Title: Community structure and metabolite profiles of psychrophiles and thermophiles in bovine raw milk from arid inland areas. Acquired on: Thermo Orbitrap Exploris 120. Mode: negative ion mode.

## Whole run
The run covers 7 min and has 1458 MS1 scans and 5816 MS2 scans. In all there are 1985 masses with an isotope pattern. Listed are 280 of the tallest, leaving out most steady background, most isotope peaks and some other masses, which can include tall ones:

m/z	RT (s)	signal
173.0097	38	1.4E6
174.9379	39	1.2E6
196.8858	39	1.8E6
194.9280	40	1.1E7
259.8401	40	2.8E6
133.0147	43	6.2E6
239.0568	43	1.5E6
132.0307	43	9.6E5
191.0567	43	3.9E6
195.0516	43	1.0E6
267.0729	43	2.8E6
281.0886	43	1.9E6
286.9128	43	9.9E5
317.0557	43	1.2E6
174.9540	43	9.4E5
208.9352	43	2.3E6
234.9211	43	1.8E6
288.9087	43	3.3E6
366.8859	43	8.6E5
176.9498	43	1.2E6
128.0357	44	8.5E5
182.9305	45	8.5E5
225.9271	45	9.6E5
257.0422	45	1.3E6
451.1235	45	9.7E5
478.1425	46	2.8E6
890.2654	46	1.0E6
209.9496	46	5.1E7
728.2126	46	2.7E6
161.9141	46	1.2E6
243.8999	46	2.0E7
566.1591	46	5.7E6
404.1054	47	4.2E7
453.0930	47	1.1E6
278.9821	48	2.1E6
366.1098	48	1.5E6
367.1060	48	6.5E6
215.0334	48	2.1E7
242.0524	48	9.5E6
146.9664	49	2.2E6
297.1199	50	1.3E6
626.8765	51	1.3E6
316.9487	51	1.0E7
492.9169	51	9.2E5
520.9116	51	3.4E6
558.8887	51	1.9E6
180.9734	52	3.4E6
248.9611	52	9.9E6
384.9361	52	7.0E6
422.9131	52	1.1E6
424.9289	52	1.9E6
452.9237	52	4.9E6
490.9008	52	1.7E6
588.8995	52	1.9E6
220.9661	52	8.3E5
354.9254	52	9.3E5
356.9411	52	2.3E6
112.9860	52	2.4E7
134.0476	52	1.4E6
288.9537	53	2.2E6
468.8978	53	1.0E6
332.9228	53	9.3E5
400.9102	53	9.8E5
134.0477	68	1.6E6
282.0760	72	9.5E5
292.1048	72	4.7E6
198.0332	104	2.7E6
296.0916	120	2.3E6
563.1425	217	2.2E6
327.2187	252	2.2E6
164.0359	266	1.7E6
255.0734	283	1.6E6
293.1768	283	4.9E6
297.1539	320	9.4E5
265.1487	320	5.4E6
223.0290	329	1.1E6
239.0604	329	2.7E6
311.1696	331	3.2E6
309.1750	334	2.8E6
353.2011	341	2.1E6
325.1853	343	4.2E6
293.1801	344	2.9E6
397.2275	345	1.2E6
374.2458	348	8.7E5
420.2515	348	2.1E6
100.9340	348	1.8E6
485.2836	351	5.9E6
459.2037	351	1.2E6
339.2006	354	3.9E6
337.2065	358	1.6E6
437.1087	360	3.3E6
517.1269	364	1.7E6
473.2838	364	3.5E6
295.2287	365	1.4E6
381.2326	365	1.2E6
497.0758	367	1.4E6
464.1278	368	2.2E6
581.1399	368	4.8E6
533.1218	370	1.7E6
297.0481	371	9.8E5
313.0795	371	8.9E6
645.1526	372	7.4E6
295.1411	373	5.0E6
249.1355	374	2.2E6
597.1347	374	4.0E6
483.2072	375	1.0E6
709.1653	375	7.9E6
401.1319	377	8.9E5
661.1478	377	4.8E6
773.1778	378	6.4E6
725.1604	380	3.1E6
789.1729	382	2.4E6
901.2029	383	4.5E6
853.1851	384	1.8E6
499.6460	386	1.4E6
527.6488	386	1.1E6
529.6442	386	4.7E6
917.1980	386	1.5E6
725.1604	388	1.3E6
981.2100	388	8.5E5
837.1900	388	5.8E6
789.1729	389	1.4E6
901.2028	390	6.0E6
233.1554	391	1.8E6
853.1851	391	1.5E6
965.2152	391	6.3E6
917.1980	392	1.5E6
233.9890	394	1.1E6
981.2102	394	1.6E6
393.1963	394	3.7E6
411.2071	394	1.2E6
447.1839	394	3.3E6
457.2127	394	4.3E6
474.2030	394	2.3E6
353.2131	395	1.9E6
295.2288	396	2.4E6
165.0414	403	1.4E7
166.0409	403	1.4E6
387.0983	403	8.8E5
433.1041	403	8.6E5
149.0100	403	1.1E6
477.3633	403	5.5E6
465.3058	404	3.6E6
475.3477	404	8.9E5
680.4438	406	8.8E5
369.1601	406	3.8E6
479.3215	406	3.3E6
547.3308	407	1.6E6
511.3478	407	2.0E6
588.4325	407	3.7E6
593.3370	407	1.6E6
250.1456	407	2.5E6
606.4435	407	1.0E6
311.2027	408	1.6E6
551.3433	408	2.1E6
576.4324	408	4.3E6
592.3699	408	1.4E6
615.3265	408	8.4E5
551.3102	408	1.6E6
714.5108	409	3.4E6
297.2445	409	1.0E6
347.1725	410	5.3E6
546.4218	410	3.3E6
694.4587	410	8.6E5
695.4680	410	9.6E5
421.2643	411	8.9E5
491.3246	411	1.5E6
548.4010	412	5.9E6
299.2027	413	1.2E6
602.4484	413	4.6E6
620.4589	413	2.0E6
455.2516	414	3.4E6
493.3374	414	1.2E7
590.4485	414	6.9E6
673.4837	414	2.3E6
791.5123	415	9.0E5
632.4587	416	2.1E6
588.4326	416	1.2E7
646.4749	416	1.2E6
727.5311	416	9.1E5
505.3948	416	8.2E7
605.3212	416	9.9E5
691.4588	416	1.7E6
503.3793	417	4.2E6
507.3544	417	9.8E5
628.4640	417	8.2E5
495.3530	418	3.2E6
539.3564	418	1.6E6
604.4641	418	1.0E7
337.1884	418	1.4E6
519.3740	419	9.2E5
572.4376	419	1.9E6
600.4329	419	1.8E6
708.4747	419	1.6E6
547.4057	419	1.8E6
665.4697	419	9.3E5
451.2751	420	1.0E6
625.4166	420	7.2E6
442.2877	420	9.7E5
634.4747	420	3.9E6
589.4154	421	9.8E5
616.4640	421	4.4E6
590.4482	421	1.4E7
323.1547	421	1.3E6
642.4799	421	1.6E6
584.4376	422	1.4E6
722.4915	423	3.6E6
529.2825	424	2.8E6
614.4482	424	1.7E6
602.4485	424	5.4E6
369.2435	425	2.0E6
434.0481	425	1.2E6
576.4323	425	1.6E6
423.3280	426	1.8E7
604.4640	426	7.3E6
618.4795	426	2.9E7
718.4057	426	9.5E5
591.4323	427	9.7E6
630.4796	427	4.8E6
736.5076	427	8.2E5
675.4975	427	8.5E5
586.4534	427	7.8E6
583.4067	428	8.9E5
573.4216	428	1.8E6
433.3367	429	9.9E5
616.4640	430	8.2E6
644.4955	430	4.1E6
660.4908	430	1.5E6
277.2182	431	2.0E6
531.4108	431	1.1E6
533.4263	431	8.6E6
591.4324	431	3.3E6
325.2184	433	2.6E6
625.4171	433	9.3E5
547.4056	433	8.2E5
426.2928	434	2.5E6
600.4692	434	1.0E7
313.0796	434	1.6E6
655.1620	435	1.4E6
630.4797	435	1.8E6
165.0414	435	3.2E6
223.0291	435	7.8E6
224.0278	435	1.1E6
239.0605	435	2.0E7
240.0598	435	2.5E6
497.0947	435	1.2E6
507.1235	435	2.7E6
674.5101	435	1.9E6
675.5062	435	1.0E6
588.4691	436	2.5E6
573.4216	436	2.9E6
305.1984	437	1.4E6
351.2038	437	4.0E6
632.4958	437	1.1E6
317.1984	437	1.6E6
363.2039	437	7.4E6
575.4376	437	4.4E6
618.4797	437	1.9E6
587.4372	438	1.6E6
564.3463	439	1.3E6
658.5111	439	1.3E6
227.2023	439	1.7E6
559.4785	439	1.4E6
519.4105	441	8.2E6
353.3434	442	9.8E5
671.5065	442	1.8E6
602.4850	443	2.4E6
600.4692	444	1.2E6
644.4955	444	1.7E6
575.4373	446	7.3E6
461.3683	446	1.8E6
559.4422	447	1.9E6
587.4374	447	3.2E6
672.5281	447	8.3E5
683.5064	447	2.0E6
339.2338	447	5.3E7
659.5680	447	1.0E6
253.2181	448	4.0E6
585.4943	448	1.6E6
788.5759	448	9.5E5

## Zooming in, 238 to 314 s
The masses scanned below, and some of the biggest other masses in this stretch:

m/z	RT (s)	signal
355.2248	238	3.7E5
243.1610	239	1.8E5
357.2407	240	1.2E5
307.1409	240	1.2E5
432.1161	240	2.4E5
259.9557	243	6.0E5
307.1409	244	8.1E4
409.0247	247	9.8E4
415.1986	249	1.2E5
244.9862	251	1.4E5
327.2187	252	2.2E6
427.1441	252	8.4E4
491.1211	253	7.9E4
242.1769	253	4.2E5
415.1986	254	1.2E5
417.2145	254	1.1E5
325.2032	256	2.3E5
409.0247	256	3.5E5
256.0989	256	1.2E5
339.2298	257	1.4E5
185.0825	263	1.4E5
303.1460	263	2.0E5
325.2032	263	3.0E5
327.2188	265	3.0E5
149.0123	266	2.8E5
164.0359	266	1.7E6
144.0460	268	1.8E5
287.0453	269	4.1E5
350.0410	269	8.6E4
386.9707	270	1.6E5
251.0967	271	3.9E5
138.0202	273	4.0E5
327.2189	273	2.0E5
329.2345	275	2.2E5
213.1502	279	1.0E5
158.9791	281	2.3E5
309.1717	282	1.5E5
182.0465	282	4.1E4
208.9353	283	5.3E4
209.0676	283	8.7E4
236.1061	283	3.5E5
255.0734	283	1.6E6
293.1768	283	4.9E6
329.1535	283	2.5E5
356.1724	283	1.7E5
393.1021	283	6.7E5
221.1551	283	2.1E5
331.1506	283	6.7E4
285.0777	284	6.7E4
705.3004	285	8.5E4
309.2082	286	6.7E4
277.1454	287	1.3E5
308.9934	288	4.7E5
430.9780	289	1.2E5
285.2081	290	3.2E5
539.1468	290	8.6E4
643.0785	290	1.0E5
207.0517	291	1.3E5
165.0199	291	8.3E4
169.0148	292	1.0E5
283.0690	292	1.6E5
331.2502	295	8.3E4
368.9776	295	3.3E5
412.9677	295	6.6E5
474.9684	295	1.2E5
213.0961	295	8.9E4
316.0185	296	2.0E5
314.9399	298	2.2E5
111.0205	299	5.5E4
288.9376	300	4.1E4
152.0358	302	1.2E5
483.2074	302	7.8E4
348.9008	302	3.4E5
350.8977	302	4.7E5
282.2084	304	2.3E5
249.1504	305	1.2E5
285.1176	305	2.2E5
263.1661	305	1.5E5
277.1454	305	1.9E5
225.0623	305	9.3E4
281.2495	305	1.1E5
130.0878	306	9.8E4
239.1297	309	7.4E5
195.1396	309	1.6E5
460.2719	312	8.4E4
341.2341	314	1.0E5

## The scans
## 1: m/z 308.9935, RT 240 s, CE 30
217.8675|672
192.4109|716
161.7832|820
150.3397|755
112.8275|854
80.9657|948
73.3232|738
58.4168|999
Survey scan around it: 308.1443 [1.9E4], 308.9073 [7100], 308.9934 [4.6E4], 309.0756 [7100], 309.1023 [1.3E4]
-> Likely inorganic or metal-containing ion. A better scan would help confirm this.

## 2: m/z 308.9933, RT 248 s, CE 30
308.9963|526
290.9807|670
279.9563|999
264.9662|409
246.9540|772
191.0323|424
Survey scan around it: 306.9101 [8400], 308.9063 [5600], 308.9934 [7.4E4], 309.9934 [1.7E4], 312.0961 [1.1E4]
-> Likely inorganic or metal-containing ion.

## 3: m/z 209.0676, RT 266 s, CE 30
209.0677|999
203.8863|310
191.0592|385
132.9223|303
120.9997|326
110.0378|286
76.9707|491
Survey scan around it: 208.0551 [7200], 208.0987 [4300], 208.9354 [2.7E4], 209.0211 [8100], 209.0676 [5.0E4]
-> Tentative composition C7H13O7-. A better scan would help confirm this.

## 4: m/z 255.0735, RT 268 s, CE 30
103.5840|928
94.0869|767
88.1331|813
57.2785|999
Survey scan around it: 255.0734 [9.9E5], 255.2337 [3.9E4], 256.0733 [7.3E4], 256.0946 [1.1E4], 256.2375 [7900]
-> Tentative composition C8H15O9-. This ion alone may not settle the call. Some main peaks are unassigned, so the spectrum may be mixed.

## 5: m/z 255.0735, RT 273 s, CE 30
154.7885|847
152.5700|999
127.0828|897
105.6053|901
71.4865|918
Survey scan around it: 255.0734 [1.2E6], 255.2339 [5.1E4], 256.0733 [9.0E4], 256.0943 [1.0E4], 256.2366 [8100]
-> Tentative composition C8H15O9-. This ion alone may not settle the call. Some main peaks are unassigned, so the spectrum may be mixed.

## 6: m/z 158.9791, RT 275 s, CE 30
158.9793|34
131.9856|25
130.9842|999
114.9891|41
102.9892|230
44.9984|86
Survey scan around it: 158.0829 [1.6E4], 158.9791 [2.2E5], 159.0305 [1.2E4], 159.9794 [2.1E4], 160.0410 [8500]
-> Probably not a sample metabolite as such: magnesium adduct ion, MgC3H3O6-.

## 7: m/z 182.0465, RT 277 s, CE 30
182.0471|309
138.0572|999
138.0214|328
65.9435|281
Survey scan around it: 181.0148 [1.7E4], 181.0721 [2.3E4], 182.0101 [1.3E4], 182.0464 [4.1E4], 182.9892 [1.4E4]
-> Ion C8H8NO4-, likely [M-H]- of C8H9NO4; structure open.
Assigned peaks:
- 138.0572 C7H8NO2- (loss of CO2)
- 182.0471 precursor

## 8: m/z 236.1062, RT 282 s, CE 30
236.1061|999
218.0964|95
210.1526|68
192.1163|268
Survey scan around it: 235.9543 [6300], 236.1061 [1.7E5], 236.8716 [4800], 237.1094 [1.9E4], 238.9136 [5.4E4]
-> Tentative composition C9H19NO4P-.
Assigned peaks:
- 218.0964 C9H17NO3P- (loss of H2O)
- 236.1061 precursor
Candidates for C9H20NO4P [M-H]-, with the chance of each:
- 0.14 5-[3-aminopropyl(hydroxy)phosphoryl]-4-methylpentanoic acid, CC(CCC(=O)O)CP(=O)(O)CCCN
- 0.86 not listed

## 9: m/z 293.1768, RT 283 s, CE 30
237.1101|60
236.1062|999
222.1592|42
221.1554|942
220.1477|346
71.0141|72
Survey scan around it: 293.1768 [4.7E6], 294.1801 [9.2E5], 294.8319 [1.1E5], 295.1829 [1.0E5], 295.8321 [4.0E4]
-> The ion is C17H25O4-. Likely class: Prenol lipids.
Assigned peaks:
- 71.0141 C3H3O2-
- 220.1477 C14H20O2-•
- 221.1554 C14H21O2- (loss of C3H4O2)
- 236.1062 C13H16O4-•

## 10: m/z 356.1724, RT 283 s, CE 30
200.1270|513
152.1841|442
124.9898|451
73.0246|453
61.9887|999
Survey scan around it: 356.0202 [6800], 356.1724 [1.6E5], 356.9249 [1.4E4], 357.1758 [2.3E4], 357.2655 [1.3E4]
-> Comes out with scan 9, and the two masses fit one molecule, C17H26O4, as [M-H]- there and [M+NO3]- here. The ion is then C17H26NO7-.

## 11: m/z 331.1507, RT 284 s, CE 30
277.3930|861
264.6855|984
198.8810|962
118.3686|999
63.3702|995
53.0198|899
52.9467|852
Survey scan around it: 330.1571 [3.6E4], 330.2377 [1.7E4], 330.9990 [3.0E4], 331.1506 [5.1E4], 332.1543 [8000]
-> The ion is C17H26ClO4-. The selected precursor is its M+2 isotope peak.

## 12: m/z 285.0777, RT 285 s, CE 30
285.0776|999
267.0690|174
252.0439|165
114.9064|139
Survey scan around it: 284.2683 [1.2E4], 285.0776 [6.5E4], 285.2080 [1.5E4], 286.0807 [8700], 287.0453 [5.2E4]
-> The ion is C16H13O5-.

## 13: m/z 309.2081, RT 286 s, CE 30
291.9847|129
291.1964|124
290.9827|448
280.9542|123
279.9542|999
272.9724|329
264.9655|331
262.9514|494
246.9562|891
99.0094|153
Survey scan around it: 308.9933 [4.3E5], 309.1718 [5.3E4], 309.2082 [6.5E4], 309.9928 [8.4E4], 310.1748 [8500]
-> The ion is C18H29O4-. A better scan would help confirm this. Some main peaks are unassigned, so the spectrum may be mixed. The spectrum may be mixed.

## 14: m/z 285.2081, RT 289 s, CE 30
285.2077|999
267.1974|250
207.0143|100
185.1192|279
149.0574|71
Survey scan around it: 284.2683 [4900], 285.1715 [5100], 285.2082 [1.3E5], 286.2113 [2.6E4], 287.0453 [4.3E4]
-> Ion C16H29O4-, likely [M-H]- of C16H30O4; structure open.
Assigned peaks:
- 185.1192 C10H17O3- (loss of C6H12O)
- 267.1974 C16H27O3- (loss of H2O)
- 285.2077 precursor

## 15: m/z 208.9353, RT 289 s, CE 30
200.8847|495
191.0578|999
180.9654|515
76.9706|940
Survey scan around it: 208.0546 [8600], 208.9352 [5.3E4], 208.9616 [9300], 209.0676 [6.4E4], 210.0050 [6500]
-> Likely inorganic or metal-containing ion. The spectrum may be mixed.

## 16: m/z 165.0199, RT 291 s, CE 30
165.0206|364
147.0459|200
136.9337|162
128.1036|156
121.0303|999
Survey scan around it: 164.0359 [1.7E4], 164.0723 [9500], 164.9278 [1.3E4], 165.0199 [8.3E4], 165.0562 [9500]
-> Ion C8H5O4-, likely [M-H]- of C8H6O4; structure open.
Assigned peaks:
- 121.0303 C7H5O2- (loss of CO2)
- 165.0206 precursor
Candidates for C8H6O4 [M-H]-, with the chance of each:
- 0.36 Terephthalic acid, O=C(O)c1ccc(C(=O)O)cc1
- 0.64 not listed

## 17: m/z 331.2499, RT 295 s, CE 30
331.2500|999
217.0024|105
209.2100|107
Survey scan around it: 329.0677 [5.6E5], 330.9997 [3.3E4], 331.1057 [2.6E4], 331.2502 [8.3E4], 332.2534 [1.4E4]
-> Tentative composition C18H35O5-. This ion alone may not settle the call.

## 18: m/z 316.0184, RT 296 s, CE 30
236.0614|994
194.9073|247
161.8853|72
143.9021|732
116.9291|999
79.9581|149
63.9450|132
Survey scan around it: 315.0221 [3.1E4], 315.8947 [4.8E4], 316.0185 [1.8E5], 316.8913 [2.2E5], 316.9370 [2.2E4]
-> Likely inorganic or metal-containing ion.

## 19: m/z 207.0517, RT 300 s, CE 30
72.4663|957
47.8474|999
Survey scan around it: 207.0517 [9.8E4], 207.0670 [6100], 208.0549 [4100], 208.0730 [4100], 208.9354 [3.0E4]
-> The ion is C7H11O7-. A better scan would help confirm this. Some main peaks are unassigned, so the spectrum may be mixed.

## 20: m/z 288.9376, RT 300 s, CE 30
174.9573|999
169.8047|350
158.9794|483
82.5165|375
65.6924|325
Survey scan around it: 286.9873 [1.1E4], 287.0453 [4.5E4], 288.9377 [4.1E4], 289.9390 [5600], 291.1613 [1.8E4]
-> Likely inorganic or metal-containing ion. A better scan would help confirm this.

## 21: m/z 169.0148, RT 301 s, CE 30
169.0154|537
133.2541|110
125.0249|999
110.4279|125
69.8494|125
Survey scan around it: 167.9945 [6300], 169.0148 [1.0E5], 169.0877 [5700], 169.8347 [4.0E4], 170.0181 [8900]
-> Ion C7H5O5-, likely [M-H]- of C7H6O5; structure open. A better scan would help confirm this.
Assigned peaks:
- 125.0249 C6H5O3- (loss of CO2)
- 169.0154 precursor

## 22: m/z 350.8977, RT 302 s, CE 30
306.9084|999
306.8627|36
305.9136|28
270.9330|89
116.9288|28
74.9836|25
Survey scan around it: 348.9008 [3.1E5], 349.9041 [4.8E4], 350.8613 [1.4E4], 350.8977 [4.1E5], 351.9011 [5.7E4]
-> The ion is C13H5Cl4O3-. The selected precursor is its M+2 isotope peak.

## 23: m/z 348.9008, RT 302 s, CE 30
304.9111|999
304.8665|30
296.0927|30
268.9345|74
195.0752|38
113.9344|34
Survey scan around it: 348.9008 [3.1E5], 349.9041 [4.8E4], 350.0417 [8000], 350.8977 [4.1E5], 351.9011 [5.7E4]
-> Ion C13H5Cl4O3-, likely [M-H]- of C13H6Cl4O3; structure open.
Assigned peaks:
- 268.9345 C12H4Cl3O- (loss of CHClO2)
- 304.9111 C12H5Cl4O- (loss of CO2)
Candidates for C13H6Cl4O3 [M-H]-, with the chance of each:
- 0.12 4,5-dichloro-2-(3,4-dichlorophenoxy)benzoic acid, O=C(O)c1cc(Cl)c(Cl)cc1Oc1ccc(Cl)c(Cl)c1
- 0.88 not listed

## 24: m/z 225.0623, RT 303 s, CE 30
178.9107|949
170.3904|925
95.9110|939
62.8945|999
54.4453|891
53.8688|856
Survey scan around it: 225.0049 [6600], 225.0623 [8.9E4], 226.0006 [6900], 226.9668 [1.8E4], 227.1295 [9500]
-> Tentative composition C7H13O8-. Some main peaks are unassigned, so the spectrum may be mixed.

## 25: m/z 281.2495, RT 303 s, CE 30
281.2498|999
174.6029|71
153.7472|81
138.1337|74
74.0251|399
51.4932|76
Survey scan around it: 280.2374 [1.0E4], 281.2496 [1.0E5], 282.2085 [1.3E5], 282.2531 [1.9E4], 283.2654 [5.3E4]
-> The ion is C18H33O2-. A better scan would help confirm this.

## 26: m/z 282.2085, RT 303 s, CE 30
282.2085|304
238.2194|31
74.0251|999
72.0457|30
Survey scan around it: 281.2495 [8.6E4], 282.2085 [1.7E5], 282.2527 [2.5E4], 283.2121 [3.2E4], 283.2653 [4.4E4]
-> Tentatively the lipid FA 14:1 amide of glycine (C16H29NO3, [M-H]-).
Assigned peaks:
- 74.0251 C2H4NO2-
- 282.2085 precursor

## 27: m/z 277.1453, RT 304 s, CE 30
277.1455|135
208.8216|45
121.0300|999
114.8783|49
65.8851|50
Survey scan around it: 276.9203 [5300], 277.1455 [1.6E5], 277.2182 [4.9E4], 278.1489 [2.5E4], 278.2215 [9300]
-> Ion C16H21O4-, likely [M-H]- of C16H22O4; structure open.
Assigned peaks:
- 121.0300 C7H5O2- (loss of C9H16O2)
- 277.1455 precursor

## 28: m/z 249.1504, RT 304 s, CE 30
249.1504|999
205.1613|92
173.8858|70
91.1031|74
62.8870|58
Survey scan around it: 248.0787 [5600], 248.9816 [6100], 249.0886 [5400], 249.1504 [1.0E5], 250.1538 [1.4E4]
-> The ion is C15H21O3-.

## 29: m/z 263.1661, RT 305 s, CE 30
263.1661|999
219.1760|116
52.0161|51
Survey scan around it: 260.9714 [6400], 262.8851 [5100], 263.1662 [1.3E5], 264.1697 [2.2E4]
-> The ion is C16H23O3-. A better scan would help confirm this.
Assigned peaks:
- 219.1760 C15H23O- (loss of CO2)
- 263.1661 precursor
Candidates for C16H24O3 [M-H]-, with the chance of each:
- 0.21 2-(3,5-ditert-butyl-4-hydroxyphenyl)acetic acid, CC(C)(C)c1cc(CC(=O)O)cc(C(C)(C)C)c1O
- 0.79 not listed

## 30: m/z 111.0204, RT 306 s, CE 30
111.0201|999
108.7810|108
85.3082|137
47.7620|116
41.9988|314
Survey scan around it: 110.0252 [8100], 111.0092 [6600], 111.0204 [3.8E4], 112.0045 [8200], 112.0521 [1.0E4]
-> The ion is C4H3N2O2-. A better scan would help confirm this.

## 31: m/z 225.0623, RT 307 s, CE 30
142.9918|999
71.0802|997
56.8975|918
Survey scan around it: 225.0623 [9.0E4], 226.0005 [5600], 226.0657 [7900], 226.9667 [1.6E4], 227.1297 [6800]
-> Tentative composition C7H13O8-. Some main peaks are unassigned, so the spectrum may be mixed.

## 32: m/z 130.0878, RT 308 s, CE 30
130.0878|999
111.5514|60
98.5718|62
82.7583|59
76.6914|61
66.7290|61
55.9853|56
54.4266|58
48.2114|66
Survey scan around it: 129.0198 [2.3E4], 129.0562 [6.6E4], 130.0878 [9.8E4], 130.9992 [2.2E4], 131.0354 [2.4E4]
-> The ion is C6H12NO2-. A better scan would help confirm this.

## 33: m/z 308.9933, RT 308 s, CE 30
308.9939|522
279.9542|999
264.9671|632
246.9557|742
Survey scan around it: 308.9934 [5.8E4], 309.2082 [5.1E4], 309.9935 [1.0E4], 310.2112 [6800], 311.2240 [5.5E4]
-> Likely inorganic or metal-containing ion.

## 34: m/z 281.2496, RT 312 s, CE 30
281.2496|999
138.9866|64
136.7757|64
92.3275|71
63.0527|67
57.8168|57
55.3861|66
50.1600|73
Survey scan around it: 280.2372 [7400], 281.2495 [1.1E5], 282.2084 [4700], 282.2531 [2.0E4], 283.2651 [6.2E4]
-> The ion is C18H33O2-. A better scan would help confirm this.

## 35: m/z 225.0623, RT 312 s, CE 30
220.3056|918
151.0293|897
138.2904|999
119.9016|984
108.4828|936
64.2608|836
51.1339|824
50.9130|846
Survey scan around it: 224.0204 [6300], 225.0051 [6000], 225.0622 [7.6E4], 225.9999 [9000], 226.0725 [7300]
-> Tentative composition C7H13O8-. Some main peaks are unassigned, so the spectrum may be mixed.

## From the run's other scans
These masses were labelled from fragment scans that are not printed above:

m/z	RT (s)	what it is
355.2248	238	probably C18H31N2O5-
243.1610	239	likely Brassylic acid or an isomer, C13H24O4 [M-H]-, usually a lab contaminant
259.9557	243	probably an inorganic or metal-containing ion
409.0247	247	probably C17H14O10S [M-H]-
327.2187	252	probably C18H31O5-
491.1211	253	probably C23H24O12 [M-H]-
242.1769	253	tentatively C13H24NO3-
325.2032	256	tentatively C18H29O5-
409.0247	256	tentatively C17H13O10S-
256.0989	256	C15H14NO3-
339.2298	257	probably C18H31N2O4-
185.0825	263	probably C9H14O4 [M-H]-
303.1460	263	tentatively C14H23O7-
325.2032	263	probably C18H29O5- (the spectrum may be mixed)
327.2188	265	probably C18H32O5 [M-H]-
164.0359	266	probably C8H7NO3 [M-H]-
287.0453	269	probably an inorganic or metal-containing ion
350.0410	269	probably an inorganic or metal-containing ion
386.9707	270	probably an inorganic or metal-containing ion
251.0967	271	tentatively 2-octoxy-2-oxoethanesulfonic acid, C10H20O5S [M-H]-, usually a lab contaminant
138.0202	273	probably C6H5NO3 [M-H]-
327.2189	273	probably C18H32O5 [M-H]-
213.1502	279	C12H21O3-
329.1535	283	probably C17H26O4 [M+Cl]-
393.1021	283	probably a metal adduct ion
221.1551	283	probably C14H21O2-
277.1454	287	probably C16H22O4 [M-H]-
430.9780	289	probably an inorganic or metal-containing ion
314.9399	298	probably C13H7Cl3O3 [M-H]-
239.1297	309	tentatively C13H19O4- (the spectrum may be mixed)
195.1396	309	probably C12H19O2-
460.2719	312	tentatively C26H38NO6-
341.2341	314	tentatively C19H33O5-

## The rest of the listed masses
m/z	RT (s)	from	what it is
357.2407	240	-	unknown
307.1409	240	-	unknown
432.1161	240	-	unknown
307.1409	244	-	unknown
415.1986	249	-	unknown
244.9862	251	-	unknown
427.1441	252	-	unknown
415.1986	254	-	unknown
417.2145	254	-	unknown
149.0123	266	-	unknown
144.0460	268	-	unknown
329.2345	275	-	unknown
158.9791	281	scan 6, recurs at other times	probably a magnesium adduct ion (perhaps background, or a peak's tail)
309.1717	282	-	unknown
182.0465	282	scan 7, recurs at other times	probably C8H9NO4 [M-H]- (perhaps background, or a peak's tail)
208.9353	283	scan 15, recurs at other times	probably an inorganic or metal-containing ion (perhaps background, or a peak's tail)
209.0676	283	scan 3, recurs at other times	tentatively C7H13O7- (perhaps background, or a peak's tail)
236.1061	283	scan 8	tentatively C9H19NO4P-
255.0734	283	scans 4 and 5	tentatively C8H15O9- (the spectrum may be mixed)
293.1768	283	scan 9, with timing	probably [M-H]- of the molecule that gives 329.1535 (C17H26O4)
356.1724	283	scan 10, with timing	probably [M+NO3]- of the molecule that gives 329.1535 (C17H26O4)
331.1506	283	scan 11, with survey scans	probably an isotope peak of 329.1535
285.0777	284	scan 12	probably C16H13O5-
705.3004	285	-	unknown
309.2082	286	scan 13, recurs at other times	probably C18H29O4- (the spectrum may be mixed) (perhaps background, or a peak's tail)
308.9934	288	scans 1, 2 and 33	probably an inorganic or metal-containing ion
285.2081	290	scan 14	probably C16H30O4 [M-H]-
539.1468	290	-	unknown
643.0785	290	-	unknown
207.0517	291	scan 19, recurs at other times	probably C7H11O7- (the spectrum may be mixed) (perhaps background, or a peak's tail)
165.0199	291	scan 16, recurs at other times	probably C8H6O4 [M-H]- (perhaps background, or a peak's tail)
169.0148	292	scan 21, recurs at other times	probably C7H6O5 [M-H]- (perhaps background, or a peak's tail)
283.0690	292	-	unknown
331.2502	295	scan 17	tentatively C18H35O5-
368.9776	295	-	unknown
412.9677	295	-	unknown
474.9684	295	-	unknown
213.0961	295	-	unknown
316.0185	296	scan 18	probably an inorganic or metal-containing ion
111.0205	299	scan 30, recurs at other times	probably C4H3N2O2- (perhaps background, or a peak's tail)
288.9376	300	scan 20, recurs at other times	probably an inorganic or metal-containing ion (perhaps background, or a peak's tail)
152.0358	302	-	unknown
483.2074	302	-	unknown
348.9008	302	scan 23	probably C13H6Cl4O3 [M-H]-
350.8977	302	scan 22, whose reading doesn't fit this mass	unknown
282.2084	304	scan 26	tentatively FA 14:1 amide of glycine, C16H29NO3 [M-H]-
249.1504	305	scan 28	probably C15H21O3-
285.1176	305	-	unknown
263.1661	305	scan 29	probably C16H23O3-
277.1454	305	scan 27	probably C16H22O4 [M-H]-
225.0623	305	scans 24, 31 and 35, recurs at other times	tentatively C7H13O8- (the spectrum may be mixed) (perhaps background, or a peak's tail)
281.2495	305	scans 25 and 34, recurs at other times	probably C18H33O2- (perhaps background, or a peak's tail)
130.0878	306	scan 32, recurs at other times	probably C6H12NO2- (perhaps background, or a peak's tail)

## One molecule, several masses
- At 283 s, 3 masses probably come from one molecule, C17H26O4: 329.1535 [M+Cl]-, 293.1768 [M-H]- and 356.1724 [M+NO3]-.